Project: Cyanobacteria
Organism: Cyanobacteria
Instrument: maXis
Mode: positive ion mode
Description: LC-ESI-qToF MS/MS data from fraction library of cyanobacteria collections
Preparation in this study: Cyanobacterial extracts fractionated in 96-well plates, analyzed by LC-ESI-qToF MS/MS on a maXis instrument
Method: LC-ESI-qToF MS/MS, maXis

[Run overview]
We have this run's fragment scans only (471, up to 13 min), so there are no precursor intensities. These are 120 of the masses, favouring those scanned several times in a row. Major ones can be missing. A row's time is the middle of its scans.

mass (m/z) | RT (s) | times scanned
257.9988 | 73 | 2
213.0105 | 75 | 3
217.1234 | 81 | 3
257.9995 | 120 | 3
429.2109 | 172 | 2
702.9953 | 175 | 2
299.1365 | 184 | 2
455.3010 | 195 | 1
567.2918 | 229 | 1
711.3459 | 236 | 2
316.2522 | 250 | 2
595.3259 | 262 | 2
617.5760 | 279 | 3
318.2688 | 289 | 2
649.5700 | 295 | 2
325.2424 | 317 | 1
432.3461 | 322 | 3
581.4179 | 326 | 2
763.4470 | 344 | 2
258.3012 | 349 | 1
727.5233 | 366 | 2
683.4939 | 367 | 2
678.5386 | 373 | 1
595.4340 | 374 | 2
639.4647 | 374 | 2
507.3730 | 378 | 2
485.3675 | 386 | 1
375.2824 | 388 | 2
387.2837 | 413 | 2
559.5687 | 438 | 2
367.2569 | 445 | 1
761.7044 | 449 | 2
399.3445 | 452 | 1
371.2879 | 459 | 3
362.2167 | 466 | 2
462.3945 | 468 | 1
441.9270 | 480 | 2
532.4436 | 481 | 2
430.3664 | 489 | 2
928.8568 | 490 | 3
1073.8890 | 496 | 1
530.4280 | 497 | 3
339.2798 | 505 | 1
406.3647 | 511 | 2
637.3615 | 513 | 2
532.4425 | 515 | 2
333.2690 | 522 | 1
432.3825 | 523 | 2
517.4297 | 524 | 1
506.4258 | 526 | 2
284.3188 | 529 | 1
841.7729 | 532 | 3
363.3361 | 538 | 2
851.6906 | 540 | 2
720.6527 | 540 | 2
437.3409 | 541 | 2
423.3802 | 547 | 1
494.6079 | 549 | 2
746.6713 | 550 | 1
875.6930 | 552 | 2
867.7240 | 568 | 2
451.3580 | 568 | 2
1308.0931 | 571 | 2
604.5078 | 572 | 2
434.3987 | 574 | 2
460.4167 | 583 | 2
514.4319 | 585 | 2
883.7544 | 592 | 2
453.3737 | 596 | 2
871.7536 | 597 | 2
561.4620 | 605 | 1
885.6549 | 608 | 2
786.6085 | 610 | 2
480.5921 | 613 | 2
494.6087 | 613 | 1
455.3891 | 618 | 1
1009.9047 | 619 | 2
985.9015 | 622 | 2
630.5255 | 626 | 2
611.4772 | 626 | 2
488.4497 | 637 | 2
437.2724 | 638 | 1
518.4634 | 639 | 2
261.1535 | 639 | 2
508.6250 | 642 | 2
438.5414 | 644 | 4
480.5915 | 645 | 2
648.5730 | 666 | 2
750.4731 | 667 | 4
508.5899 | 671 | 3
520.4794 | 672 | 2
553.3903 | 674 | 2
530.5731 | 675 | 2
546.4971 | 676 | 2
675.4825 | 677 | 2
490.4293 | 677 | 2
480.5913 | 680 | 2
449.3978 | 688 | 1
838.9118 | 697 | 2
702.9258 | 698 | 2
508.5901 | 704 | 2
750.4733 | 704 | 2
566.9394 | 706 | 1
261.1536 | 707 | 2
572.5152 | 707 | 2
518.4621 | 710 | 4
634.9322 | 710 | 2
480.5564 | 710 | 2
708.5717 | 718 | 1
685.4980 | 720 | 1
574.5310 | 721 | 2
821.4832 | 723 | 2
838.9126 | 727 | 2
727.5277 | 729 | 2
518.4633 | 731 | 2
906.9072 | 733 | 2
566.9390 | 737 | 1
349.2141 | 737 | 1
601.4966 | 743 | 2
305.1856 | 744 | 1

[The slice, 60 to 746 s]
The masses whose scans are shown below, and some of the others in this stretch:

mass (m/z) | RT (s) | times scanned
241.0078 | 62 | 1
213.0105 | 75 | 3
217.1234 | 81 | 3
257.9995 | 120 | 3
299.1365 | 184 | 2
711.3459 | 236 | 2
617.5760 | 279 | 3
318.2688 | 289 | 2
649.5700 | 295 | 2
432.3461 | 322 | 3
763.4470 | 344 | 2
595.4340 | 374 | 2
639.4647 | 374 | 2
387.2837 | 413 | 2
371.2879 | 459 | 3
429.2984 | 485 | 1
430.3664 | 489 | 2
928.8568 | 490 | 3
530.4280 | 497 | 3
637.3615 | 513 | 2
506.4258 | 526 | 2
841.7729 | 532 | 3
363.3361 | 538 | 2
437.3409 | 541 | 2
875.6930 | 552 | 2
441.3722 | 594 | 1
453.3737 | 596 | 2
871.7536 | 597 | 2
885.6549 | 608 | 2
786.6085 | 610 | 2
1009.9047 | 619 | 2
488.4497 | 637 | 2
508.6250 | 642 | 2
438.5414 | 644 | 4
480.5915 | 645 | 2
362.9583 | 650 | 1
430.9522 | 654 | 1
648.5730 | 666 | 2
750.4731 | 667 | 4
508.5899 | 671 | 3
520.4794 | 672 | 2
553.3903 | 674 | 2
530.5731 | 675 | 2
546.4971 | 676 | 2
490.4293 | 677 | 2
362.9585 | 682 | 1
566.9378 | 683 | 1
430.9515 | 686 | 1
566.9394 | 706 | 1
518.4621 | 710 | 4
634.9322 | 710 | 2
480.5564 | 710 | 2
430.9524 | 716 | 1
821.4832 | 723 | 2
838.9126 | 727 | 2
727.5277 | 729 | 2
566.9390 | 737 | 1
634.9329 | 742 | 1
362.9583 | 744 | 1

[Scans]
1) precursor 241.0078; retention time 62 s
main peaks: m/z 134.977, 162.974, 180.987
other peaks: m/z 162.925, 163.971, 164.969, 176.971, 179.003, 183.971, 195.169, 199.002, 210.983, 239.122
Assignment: Reads as inorganic or metal-containing ion.

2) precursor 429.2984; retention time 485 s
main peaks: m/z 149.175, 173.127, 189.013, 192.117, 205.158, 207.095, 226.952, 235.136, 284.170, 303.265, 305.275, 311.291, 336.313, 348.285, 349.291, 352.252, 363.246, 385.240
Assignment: Tentative composition C22H46KO5+. Another ion of the same compound would help confirm this.

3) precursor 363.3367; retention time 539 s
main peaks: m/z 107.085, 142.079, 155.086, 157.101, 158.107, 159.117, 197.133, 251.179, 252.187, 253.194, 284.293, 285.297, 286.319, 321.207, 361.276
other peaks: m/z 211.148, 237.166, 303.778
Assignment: Tentative composition C23H43N2O+. Another ion of the same compound would help confirm this.
Annotated peaks:
m/z 107.085 C8H11+
m/z 155.086 C12H11+
m/z 157.101 C12H13+
m/z 159.117 C12H15+
m/z 197.133 C15H17+
m/z 284.293 C18H38NO+ loss of C5H5N

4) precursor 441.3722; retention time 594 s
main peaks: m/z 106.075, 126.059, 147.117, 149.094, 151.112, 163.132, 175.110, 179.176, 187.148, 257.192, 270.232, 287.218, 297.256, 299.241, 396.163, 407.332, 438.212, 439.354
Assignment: Tentative composition C30H49O2+.

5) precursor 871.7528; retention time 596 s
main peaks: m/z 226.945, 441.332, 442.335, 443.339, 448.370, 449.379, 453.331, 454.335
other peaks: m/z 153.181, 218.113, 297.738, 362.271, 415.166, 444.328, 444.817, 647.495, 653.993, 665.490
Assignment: Tentative composition C55H100NO6+. The selected precursor is its M+1 isotope peak.

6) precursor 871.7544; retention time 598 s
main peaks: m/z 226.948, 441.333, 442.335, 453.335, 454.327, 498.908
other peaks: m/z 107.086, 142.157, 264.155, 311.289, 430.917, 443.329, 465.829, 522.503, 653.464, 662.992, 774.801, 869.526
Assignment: Tentative composition C55H100NO6+. The selected precursor is its M+1 isotope peak.

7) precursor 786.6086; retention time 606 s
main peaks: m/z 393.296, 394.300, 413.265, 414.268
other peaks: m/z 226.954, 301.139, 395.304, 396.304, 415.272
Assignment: Tentative composition C44H85NO8P+. A better scan would help confirm this.
Annotated peaks:
m/z 393.296 C24H41O4+

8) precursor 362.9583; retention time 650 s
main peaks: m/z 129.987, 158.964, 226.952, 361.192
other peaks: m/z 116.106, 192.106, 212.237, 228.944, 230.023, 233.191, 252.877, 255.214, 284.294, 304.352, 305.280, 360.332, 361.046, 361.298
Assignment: Reads as inorganic or metal-containing ion.

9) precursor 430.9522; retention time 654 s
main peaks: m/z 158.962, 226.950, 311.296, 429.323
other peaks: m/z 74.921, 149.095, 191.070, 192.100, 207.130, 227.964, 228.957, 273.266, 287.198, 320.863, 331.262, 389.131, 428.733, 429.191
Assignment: Reads as inorganic or metal-containing ion. A better scan would help confirm this.

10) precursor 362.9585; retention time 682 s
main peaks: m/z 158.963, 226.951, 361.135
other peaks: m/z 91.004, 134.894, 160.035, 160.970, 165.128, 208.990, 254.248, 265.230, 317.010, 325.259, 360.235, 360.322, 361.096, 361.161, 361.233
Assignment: Reads as inorganic or metal-containing ion.

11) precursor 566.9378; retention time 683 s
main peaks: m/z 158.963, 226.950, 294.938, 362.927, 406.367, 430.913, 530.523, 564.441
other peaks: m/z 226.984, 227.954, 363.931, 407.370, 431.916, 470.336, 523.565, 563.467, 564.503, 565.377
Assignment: Reads as inorganic or metal-containing ion.

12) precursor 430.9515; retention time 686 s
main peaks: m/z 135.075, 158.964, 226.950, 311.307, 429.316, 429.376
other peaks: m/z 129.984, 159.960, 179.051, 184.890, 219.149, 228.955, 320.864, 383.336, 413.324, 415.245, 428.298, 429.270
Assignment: Reads as inorganic or metal-containing ion. A better scan would help confirm this.

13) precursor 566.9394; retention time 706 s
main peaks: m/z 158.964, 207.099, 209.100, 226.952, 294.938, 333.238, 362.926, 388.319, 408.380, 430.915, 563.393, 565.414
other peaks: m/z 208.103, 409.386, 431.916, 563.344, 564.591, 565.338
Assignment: Reads as inorganic or metal-containing ion. A better scan would help confirm this.

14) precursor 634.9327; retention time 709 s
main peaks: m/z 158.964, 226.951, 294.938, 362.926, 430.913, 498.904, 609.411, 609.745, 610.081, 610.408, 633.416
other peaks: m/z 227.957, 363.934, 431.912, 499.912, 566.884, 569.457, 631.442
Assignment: Reads as inorganic or metal-containing ion.

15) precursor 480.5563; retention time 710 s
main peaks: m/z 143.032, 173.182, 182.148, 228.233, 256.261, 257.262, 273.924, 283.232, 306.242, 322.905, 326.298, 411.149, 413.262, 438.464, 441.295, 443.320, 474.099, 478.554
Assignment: Tentative composition C33H70N+. A better scan would help confirm this.

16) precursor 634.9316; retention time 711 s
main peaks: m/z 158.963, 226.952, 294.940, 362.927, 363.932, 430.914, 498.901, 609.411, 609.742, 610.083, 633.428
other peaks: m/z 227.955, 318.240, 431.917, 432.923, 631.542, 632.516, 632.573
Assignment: Reads as inorganic or metal-containing ion.

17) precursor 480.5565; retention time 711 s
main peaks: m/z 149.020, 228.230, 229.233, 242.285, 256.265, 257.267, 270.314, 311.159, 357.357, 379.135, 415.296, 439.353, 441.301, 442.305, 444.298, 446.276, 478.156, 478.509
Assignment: Tentative composition C33H70N+. A better scan would help confirm this.

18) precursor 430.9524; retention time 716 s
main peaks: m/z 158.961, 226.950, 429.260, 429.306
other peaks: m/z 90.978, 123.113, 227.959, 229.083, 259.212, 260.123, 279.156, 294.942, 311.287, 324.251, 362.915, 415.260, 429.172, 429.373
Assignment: Reads as inorganic or metal-containing ion. A better scan would help confirm this.

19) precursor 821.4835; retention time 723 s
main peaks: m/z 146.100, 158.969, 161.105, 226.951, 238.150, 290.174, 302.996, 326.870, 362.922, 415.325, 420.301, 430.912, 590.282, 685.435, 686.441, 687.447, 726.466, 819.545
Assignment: Tentative composition C46H70NaO11+. Another ion of the same compound would help confirm this.
Annotated peaks:
m/z 415.325 C27H43O3+

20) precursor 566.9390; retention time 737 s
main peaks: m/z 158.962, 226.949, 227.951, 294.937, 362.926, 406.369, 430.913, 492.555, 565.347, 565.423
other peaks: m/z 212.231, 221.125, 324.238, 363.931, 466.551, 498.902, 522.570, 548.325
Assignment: Reads as inorganic or metal-containing ion. A better scan would help confirm this.

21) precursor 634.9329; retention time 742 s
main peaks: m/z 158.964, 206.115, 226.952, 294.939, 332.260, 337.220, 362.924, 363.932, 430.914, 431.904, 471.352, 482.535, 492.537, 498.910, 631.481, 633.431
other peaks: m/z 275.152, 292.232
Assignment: Reads as inorganic or metal-containing ion. A better scan would help confirm this.

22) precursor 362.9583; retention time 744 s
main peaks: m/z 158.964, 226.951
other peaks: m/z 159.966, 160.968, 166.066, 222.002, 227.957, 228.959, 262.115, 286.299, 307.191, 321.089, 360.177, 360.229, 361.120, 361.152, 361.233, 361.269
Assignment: Reads as inorganic or metal-containing ion.

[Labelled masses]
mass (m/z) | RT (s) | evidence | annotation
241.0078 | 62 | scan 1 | probably an inorganic or metal-containing ion
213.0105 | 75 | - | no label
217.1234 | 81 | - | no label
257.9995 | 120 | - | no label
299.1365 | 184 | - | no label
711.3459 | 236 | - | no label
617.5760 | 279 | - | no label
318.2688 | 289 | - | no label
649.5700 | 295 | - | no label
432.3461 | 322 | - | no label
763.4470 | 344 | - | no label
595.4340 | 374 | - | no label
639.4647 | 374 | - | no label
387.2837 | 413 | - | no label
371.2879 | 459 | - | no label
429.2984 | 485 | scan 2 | tentatively C22H46KO5+
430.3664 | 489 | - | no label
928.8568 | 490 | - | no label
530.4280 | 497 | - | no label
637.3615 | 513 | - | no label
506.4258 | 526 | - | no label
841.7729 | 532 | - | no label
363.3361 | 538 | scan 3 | tentatively C23H43N2O+
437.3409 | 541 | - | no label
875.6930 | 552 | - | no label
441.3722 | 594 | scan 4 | tentatively C30H49O2+
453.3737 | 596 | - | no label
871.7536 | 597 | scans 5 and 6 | perhaps an isotope peak of C55H100NO6+
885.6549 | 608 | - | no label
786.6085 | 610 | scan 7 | tentatively C44H85NO8P+
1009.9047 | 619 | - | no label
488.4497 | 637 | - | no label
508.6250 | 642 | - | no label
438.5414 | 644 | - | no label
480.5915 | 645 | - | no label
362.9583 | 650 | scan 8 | probably an inorganic or metal-containing ion
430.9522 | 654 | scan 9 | probably an inorganic or metal-containing ion
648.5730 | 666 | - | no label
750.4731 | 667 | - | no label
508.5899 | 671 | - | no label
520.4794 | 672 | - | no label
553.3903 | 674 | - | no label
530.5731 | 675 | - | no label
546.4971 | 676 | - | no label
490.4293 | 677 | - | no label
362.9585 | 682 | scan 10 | probably an inorganic or metal-containing ion
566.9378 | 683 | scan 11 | probably an inorganic or metal-containing ion
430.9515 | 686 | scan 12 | probably an inorganic or metal-containing ion
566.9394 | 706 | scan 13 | probably an inorganic or metal-containing ion
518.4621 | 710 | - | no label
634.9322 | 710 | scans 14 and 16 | probably an inorganic or metal-containing ion
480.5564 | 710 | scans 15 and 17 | tentatively C33H70N+
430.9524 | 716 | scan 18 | probably an inorganic or metal-containing ion
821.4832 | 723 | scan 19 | tentatively C46H70NaO11+
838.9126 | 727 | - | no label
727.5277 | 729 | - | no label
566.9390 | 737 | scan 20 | probably an inorganic or metal-containing ion
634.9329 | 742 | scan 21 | probably an inorganic or metal-containing ion
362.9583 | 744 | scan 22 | probably an inorganic or metal-containing ion